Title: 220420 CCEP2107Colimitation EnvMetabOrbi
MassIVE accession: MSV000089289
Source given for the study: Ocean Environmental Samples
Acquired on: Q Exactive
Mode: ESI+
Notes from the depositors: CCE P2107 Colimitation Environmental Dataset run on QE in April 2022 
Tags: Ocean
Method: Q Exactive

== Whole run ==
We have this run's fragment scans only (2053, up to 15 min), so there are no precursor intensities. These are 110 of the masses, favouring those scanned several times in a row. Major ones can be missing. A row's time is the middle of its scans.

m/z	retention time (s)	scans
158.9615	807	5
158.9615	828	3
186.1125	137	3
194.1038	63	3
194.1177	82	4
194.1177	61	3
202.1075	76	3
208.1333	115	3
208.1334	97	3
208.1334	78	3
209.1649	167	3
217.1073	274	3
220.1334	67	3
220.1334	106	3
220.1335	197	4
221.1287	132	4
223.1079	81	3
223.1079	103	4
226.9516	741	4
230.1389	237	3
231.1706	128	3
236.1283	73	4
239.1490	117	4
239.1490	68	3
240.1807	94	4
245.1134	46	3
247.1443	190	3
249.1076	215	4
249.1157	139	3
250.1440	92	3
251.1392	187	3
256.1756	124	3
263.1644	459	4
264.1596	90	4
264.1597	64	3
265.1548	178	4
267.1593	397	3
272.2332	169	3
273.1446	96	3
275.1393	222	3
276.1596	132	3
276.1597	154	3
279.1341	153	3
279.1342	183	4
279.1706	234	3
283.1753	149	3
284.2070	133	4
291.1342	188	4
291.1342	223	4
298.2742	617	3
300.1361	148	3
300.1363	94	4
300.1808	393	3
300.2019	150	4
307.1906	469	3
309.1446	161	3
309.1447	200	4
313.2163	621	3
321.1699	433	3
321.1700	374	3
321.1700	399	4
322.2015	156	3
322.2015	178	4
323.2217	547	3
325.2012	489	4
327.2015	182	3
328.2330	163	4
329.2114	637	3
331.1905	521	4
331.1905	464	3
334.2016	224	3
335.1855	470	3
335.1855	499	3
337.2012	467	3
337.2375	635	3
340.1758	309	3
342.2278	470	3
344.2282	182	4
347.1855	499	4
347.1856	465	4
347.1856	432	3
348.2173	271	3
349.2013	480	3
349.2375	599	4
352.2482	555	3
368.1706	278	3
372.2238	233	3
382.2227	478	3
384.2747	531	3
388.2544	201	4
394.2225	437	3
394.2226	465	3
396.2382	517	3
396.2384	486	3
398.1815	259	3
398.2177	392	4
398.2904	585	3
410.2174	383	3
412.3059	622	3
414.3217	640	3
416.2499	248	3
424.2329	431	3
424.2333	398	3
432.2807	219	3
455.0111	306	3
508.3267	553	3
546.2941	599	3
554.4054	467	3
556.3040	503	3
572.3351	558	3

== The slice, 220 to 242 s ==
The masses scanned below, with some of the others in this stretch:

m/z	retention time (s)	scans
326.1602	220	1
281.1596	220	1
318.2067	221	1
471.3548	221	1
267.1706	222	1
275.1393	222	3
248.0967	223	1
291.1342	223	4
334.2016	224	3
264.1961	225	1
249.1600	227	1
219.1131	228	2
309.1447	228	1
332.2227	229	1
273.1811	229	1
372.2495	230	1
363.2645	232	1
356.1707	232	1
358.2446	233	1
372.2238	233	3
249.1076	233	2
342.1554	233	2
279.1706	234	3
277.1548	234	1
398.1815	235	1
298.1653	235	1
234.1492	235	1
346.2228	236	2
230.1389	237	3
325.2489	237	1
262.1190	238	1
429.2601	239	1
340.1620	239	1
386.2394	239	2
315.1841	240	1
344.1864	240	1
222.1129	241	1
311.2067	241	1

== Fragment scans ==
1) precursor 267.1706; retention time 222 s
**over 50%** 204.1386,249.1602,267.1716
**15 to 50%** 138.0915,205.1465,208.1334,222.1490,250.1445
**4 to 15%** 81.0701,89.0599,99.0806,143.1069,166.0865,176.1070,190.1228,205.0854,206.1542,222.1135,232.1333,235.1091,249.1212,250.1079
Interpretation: Composition C14H23N2O3+; not identified further. (p = 1.00).
Annotated peaks: 81.0701: C6H9+ | 99.0806: C6H11O+ | 138.0915: C8H12NO+ | 143.1069: C8H15O2+ | 166.0865: C9H12NO2+ | 176.1070: C11H14NO+ (loss of C3H9NO2) | 190.1228: C12H16NO+ (loss of C2H7NO2) | 204.1386: C13H18NO+ (loss of CH5NO2) | 205.1465: C13H19NO+• | 206.1542: C13H20NO+ (loss of CH3NO2) | 208.1334: C12H18NO2+ (loss of C2H5NO) | 222.1135: C12H16NO3+ (loss of C2H7N) | 222.1490: C13H20NO2+ (loss of CH3NO) | 232.1333: C14H18NO2+ (loss of H2O + NH3) | 249.1602: C14H21N2O2+ (loss of H2O) | 250.1445: C14H20NO3+ (loss of NH3) | 267.1716: C14H23N2O3+ precursor

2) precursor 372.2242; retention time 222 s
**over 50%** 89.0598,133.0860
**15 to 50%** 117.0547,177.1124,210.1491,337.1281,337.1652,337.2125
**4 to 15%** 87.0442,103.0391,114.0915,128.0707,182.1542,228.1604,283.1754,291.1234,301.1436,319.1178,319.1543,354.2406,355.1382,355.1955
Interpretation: Fragments with one fitting formula: 128.0707 C6H10NO2+, 117.0547 C5H9O3+, 114.0915 C6H12NO+, 103.0391 C4H7O3+, 89.0598 C4H9O2+, 87.0442 C4H7O2+.

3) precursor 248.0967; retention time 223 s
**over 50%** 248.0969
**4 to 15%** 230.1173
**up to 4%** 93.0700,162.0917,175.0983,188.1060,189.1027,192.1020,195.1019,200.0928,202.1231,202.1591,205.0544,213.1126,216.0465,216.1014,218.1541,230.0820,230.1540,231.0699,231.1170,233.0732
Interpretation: Mass differences fit NH3 to 231.0699, CH4S to 200.0928. Fragments with one fitting formula: 93.0700 C7H9+.

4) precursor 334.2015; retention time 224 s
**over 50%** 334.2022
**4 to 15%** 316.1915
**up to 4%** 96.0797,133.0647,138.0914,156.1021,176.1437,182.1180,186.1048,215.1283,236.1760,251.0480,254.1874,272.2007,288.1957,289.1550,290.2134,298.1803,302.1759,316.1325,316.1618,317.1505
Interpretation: Ion C19H28NO4+, likely [M+H]+ of C19H27NO4; structure open. (p = 0.94).
Possible structures for C19H27NO4 [M+H]+ (probability): 50% Drotebanol, COc1ccc2c(c1OC)C13CCN(C)C(C2)C1(O)CCC(O)C3 | 4% Methiosetin, CC(O)C1C(=O)C(=C(O)C2C(C)C=CC3CCCCC32)C(=O)N1C | 46% not listed
Annotated peaks: 133.0647: C9H9O+ | 138.0914: C8H12NO+ | 156.1021: C8H14NO2+ | 176.1437: C12H18N+ | 182.1180: C10H16NO2+ | 215.1283: C11H19O4+ | 272.2007: C18H26NO+ (loss of CH2O3) | 288.1957: C18H26NO2+ (loss of CH2O2) | 298.1803: C19H24NO2+ (loss of 2 H2O) | 302.1759: C18H24NO3+ (loss of CH4O) | 316.1915: C19H26NO3+ (loss of H2O) | 334.2022: C19H28NO4+ precursor

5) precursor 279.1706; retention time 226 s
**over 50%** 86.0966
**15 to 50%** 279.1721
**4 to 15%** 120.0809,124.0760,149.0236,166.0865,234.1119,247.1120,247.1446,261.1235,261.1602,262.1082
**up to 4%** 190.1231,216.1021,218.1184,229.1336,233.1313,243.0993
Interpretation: Tentatively H-Leu-Phe-OH, CC(C)CC(N)C(=O)NC(Cc1ccccc1)C(=O)O or a related isomer (C15H22N2O3, [M+H]+). (p = 0.56). Likely class: Carboxylic acids and derivatives.
Possible structures for C15H22N2O3 [M+H]+ (probability): 26% H-Leu-Phe-OH, CC(C)CC(N)C(=O)NC(Cc1ccccc1)C(=O)O | 7% H-Ile-Phe, CCC(C)C(N)C(=O)NC(Cc1ccccc1)C(=O)O | 67% not listed
Annotated peaks: 86.0966: C5H12N+ | 120.0809: C8H10N+ | 124.0760: C7H10NO+ | 149.0236: C8H5O3+ | 166.0865: C9H12NO2+ | 234.1119: C13H16NO3+ (loss of C2H7N) | 247.1446: C14H19N2O2+ (loss of CH4O) | 261.1602: C15H21N2O2+ (loss of H2O) | 279.1721: C15H23N2O3+ precursor

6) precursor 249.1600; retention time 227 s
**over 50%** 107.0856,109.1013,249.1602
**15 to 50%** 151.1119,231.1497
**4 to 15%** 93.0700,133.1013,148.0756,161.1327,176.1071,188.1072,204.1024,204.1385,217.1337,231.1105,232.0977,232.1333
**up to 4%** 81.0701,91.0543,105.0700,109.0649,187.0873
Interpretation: Ion C14H21N2O2+, likely [M+H]+ of C14H20N2O2; structure open. (p = 0.71).
Possible structures for C14H20N2O2 [M+H]+ (probability): 6% 1,4-bis(2-isocyanatoethyl)bicyclo[2.2.2]octane, O=C=NCCC12CCC(CCN=C=O)(CC1)CC2 | 3% [C-]#[N+]C1=C(O)C(C)(C)C2CCNC(=O)CC2(C)C1 | 3% CC(C)=CC1C=C(C)C(C)C2C(=O)NNC(=O)C12 | 88% not listed
Annotated peaks: 93.0700: C7H9+ | 107.0856: C8H11+ | 109.1013: C8H13+ | 148.0756: C9H10NO+ | 151.1119: C10H15O+ (loss of C4H6N2O) | 161.1327: C12H17+ (loss of C2H4N2O2) | 176.1071: C11H14NO+ (loss of C3H7NO) | 188.1072: C12H14NO+ (loss of C2H7NO) | 204.1024: C12H14NO2+ (loss of C2H7N) | 204.1385: C13H18NO+ (loss of CH3NO) | 217.1337: C13H17N2O+ (loss of CH4O) | 231.1497: C14H19N2O+ (loss of H2O) | 232.1333: C14H18NO2+ (loss of NH3) | 249.1602: C14H21N2O2+ precursor

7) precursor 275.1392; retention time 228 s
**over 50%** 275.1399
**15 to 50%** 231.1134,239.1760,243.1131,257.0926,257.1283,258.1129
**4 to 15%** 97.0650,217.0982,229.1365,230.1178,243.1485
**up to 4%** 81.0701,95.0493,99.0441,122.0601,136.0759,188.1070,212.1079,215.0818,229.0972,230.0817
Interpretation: Composition C15H19N2O3+; not identified further. (p = 0.99).
Annotated peaks: 81.0701: C6H9+ | 95.0493: C6H7O+ | 97.0650: C6H9O+ | 99.0441: C5H7O2+ | 122.0601: C7H8NO+ | 136.0759: C8H10NO+ | 188.1070: C12H14NO+ (loss of C3H5NO2) | 212.1079: C14H14NO+ (loss of CH5NO2) | 215.0818: C12H11N2O2+ (loss of C3H8O) | 217.0982: C12H13N2O2+ (loss of C3H6O) | 229.0972: C13H13N2O2+ (loss of C2H6O) | 230.0817: C13H12NO3+ (loss of C2H7N) | 230.1178: C14H16NO2+ (loss of CH3NO) | 231.1134: C13H15N2O2+ (loss of C2H4O) | 243.1131: C14H15N2O2+ (loss of CH4O) | 257.1283: C15H17N2O2+ (loss of H2O) | 258.1129: C15H16NO3+ (loss of NH3) | 275.1399: C15H19N2O3+ precursor

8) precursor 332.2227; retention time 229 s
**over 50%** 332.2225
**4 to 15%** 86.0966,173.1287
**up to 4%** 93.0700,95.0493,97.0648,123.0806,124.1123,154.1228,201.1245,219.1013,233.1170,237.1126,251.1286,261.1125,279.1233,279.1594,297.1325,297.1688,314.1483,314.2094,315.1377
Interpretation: Best ion formula, uncertain: C20H30NO3+. This spectrum alone may not be enough to confirm it.

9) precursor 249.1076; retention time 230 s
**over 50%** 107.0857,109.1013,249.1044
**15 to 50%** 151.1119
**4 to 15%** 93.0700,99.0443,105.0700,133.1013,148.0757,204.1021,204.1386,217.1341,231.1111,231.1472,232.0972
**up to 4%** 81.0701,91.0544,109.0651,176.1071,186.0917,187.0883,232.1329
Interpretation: Fragments with one fitting formula: 109.1013 C8H13+, 107.0857 C8H11+, 93.0700 C7H9+.

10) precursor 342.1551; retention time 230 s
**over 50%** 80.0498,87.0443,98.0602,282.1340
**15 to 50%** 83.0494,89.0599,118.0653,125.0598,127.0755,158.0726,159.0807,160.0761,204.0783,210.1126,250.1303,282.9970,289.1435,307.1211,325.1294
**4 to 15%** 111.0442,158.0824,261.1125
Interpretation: Composition C16H24NO7+; not identified further. (p = 0.99).
Annotated peaks: 80.0498: C5H6N+ | 83.0494: C5H7O+ | 87.0443: C4H7O2+ | 89.0599: C4H9O2+ | 98.0602: C5H8NO+ | 111.0442: C6H7O2+ | 118.0653: C8H8N+ | 125.0598: C7H9O2+ | 127.0755: C7H11O2+ | 158.0726: C11H10O+• | 159.0807: C11H11O+ | 160.0761: C10H10NO+ | 204.0783: C12H12O3+• | 210.1126: C11H16NO3+ | 261.1125: C15H17O4+ | 282.1340: C14H20NO5+ (loss of C2H4O2) | 325.1294: C16H21O7+ (loss of NH3)

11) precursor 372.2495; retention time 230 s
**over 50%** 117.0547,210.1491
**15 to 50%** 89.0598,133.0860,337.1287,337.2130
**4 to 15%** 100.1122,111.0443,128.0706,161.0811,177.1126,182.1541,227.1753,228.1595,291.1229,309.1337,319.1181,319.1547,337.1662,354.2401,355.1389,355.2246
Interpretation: Composition C18H34N3O5+; not identified further. (p = 0.95).
Annotated peaks: 100.1122: C6H14N+ | 111.0443: C6H7O2+ | 117.0547: C5H9O3+ | 128.0706: C6H10NO2+ | 161.0811: C7H13O4+ | 182.1541: C11H20NO+ | 210.1491: C12H20NO2+ | 227.1753: C12H23N2O2+ | 228.1595: C12H22NO3+ | 337.2130: C18H29N2O4+ (loss of H2O + NH3) | 354.2401: C18H32N3O4+ (loss of H2O)

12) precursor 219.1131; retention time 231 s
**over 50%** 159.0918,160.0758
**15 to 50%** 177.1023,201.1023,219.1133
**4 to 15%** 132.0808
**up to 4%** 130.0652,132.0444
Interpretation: Ion C12H15N2O2+, likely [M+H]+ of C12H14N2O2; structure open. (p = 1.00). Likely class: Indoles and derivatives.
Possible structures for C12H14N2O2 [M+H]+ (probability): 11% N-Acetylserotonin, CC(=O)NCCc1c[nH]c2ccc(O)cc12 | 3% 3a-acetoxyl-1,2,3,3a,8,8a-hexahydropyrrolo-[2,3-b]indol, CC(=O)OC12CCNC1Nc1ccccc12 | 86% not listed
Annotated peaks: 132.0808: C9H10N+ (loss of C3H5NO2) | 159.0918: C10H11N2+ (loss of C2H4O2) | 160.0758: C10H10NO+ (loss of C2H5NO) | 177.1023: C10H13N2O+ (loss of C2H2O) | 201.1023: C12H13N2O+ (loss of H2O) | 219.1133: C12H15N2O2+ precursor

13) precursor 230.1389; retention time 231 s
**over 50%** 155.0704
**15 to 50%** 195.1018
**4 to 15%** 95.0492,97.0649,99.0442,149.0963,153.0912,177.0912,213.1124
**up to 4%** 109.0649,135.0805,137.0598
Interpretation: Composition C11H20NO4+; not identified further. (p = 1.00).
Annotated peaks: 95.0492: C6H7O+ | 97.0649: C6H9O+ | 99.0442: C5H7O2+ | 149.0963: C10H13O+ | 153.0912: C9H13O2+ (loss of C2H7NO2) | 155.0704: C8H11O3+ (loss of C3H9NO) | 177.0912: C11H13O2+ (loss of 2 H2O + NH3) | 195.1018: C11H15O3+ (loss of H2O + NH3) | 213.1124: C11H17O4+ (loss of NH3)

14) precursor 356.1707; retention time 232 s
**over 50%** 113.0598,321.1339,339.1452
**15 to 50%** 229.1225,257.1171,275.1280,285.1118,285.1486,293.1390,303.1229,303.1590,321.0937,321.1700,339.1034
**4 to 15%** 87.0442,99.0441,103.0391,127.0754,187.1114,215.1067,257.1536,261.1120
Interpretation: Composition C17H26NO7+; not identified further. (p = 1.00).
Annotated peaks: 87.0442: C4H7O2+ | 99.0441: C5H7O2+ | 103.0391: C4H7O3+ | 113.0598: C6H9O2+ | 127.0754: C7H11O2+ | 187.1114: C13H15O+ | 215.1067: C14H15O2+ | 229.1225: C15H17O2+ | 257.1171: C16H17O3+ | 261.1120: C15H17O4+ | 275.1280: C16H19O4+ | 285.1118: C17H17O4+ | 293.1390: C16H21O5+ (loss of CH5NO2) | 303.1229: C17H19O5+ (loss of 2 H2O + NH3) | 321.1339: C17H21O6+ (loss of H2O + NH3) | 339.1452: C17H23O7+ (loss of NH3)

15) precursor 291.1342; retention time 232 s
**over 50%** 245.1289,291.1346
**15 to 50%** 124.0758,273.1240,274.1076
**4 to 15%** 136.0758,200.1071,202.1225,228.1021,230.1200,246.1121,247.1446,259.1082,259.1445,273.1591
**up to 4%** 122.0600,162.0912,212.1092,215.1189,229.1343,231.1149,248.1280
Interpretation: Composition C15H19N2O4+; not identified further. (p = 1.00).
Annotated peaks: 122.0600: C7H8NO+ | 124.0758: C7H10NO+ | 136.0758: C8H10NO+ | 200.1071: C13H14NO+ (loss of C2H5NO3) | 202.1225: C13H16NO+ (loss of C2H3NO3) | 228.1021: C14H14NO2+ (loss of CH5NO2) | 229.1343: C14H17N2O+ (loss of CH2O3) | 245.1289: C14H17N2O2+ (loss of CH2O2) | 246.1121: C14H16NO3+ (loss of CH3NO) | 247.1446: C14H19N2O2+ (loss of CO2) | 248.1280: C14H18NO3+ (loss of HNCO) | 259.1082: C14H15N2O3+ (loss of CH4O) | 273.1240: C15H17N2O3+ (loss of H2O) | 274.1076: C15H16NO4+ (loss of NH3) | 291.1346: C15H19N2O4+ precursor

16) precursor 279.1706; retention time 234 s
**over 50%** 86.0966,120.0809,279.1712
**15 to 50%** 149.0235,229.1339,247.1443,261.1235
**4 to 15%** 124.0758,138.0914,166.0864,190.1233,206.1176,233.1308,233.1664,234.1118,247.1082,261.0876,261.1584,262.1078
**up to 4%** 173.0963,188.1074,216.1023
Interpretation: Ion C15H23N2O3+, likely [M+H]+ of C15H22N2O3; structure open. (p = 0.97). Likely class: Carboxylic acids and derivatives.
Possible structures for C15H22N2O3 [M+H]+ (probability): 15% H-Leu-Phe-OH, CC(C)CC(N)C(=O)NC(Cc1ccccc1)C(=O)O | 4% H-Ile-Phe, CCC(C)C(N)C(=O)NC(Cc1ccccc1)C(=O)O | 81% not listed
Annotated peaks: 86.0966: C5H12N+ | 120.0809: C8H10N+ | 124.0758: C7H10NO+ | 138.0914: C8H12NO+ | 149.0235: C8H5O3+ | 166.0864: C9H12NO2+ | 190.1233: C12H16NO+ (loss of C3H7NO2) | 206.1176: C12H16NO2+ (loss of C3H7NO) | 229.1339: C14H17N2O+ | 234.1118: C13H16NO3+ (loss of C2H7N) | 247.1443: C14H19N2O2+ (loss of CH4O) | 279.1712: C15H23N2O3+ precursor

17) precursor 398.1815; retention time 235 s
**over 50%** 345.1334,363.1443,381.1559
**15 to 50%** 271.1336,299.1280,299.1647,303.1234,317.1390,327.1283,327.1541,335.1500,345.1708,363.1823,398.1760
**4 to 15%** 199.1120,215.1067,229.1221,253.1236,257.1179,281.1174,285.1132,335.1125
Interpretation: Ion C19H28NO8+, likely [M+NH4]+ of C19H24O8; structure open. (p = 0.97).
Annotated peaks: 199.1120: C14H15O+ | 215.1067: C14H15O2+ | 229.1221: C15H17O2+ | 257.1179: C16H17O3+ | 271.1336: C17H19O3+ | 281.1174: C18H17O3+ | 285.1132: C17H17O4+ | 299.1280: C18H19O4+ | 303.1234: C17H19O5+ | 317.1390: C18H21O5+ | 335.1125: C17H19O7+ | 335.1500: C18H23O6+ (loss of CH5NO2) | 345.1334: C19H21O6+ (loss of 2 H2O + NH3) | 363.1443: C19H23O7+ (loss of H2O + NH3) | 381.1559: C19H25O8+ (loss of NH3)

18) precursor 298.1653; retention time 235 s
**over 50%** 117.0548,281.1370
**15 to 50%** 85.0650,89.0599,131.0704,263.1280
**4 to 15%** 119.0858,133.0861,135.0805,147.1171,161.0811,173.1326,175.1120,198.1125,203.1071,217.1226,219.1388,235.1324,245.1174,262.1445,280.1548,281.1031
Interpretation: Ion C15H24NO5+, likely [M+NH4]+ of C15H20O5; structure open. (p = 0.94).
Annotated peaks: 85.0650: C5H9O+ | 89.0599: C4H9O2+ | 117.0548: C5H9O3+ | 119.0858: C9H11+ | 131.0704: C6H11O3+ | 135.0805: C9H11O+ | 147.1171: C11H15+ | 161.0811: C7H13O4+ | 173.1326: C13H17+ | 175.1120: C12H15O+ | 198.1125: C10H16NO3+ | 203.1071: C13H15O2+ | 217.1226: C14H17O2+ | 219.1388: C14H19O2+ (loss of CH5NO3) | 235.1324: C14H19O3+ (loss of CH5NO2) | 245.1174: C15H17O3+ (loss of 2 H2O + NH3) | 262.1445: C15H20NO3+ (loss of 2 H2O) | 263.1280: C15H19O4+ (loss of H2O + NH3) | 280.1548: C15H22NO4+ (loss of H2O)

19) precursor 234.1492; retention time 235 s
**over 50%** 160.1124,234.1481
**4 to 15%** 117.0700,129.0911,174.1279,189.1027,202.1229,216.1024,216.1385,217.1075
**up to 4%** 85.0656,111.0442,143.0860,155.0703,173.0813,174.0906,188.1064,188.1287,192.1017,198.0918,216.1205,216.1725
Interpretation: Composition C14H20NO2+; not identified further. (p = 1.00).
Annotated peaks: 117.0700: C9H9+ | 129.0911: C7H13O2+ | 160.1124: C11H14N+ (loss of C3H6O2) | 174.1279: C12H16N+ (loss of C2H4O2) | 188.1064: C12H14NO+ (loss of C2H6O) | 202.1229: C13H16NO+ (loss of CH4O) | 216.1385: C14H18NO+ (loss of H2O) | 234.1481: C14H20NO2+ precursor

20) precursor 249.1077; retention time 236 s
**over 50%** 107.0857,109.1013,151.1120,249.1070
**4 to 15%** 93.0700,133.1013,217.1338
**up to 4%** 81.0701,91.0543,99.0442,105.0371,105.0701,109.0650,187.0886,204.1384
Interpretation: Fragments with one fitting formula: 109.1013 C8H13+, 107.0857 C8H11+, 93.0700 C7H9+.

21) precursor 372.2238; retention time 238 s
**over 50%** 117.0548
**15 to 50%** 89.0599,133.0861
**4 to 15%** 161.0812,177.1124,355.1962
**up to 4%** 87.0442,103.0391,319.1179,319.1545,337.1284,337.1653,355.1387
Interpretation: Likely COC(=O)COCCOCCOCCOCCOCCOCCO (C15H30O9, [M+NH4]+). (p = 0.73). Likely class: Carboxylic acids and derivatives.
Possible structures for C15H30O9 [M+NH4]+ (probability): 73% COC(=O)COCCOCCOCCOCCOCCOCCO | 5% O=C(O)CCOCCOCCOCCOCCOCCOCCO | 22% not listed
Annotated peaks: 89.0599: C4H9O2+ (piece *CCOCCO) | 117.0548: C5H9O3+ | 161.0812: C7H13O4+ | 177.1124: C8H17O4+ (piece *CCOCCOCCOCCO) | 355.1962: C15H31O9+ (loss of NH3)

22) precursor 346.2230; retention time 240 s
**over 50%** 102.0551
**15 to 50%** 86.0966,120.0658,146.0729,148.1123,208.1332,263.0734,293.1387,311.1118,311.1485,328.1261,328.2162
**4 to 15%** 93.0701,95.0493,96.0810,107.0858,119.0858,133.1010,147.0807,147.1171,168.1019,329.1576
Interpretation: Ion C17H32NO6+, likely [M+H]+ of C17H31NO6; structure open. (p = 0.81).
Annotated peaks: 86.0966: C5H12N+ | 93.0701: C7H9+ | 95.0493: C6H7O+ | 96.0810: C6H10N+ | 102.0551: C4H8NO2+ | 107.0858: C8H11+ | 119.0858: C9H11+ | 120.0658: C4H10NO3+ | 146.0729: C10H10O+• | 147.0807: C10H11O+ | 147.1171: C11H15+ | 148.1123: C10H14N+ | 168.1019: C9H14NO2+

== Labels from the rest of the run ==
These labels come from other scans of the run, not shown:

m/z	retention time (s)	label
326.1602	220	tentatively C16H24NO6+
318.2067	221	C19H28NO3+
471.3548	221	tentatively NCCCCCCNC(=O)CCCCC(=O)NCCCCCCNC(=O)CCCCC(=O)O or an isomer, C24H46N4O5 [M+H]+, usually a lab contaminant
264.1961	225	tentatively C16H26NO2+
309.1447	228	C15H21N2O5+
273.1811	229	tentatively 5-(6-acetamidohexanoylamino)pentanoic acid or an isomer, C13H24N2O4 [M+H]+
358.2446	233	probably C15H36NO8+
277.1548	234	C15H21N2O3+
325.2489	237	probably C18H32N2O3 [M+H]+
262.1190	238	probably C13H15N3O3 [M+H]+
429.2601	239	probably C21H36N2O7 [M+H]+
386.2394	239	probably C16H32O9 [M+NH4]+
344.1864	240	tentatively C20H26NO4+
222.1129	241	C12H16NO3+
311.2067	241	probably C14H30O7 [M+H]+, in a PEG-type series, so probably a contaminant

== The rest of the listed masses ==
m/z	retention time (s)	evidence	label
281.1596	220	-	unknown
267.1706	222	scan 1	C14H23N2O3+
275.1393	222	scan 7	C15H19N2O3+
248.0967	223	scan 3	unknown
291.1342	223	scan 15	C15H19N2O4+
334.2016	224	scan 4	probably C19H27NO4 [M+H]+
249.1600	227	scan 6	probably C14H20N2O2 [M+H]+
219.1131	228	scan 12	probably C12H14N2O2 [M+H]+
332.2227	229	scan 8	tentatively C20H30NO3+
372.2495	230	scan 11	C18H34N3O5+
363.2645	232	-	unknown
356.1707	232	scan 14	C17H26NO7+
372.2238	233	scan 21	likely COC(=O)COCCOCCOCCOCCOCCOCCO, C15H30O9 [M+NH4]+, usually a lab contaminant
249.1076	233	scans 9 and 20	unknown
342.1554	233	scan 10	C16H24NO7+
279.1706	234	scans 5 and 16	tentatively H-Leu-Phe-OH or an isomer, C15H22N2O3 [M+H]+
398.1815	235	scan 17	probably C19H24O8 [M+NH4]+
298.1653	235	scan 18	probably C15H20O5 [M+NH4]+
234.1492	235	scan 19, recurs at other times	C14H20NO2+ (perhaps background, or a peak's tail)
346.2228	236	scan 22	probably C17H31NO6 [M+H]+
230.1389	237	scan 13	C11H20NO4+
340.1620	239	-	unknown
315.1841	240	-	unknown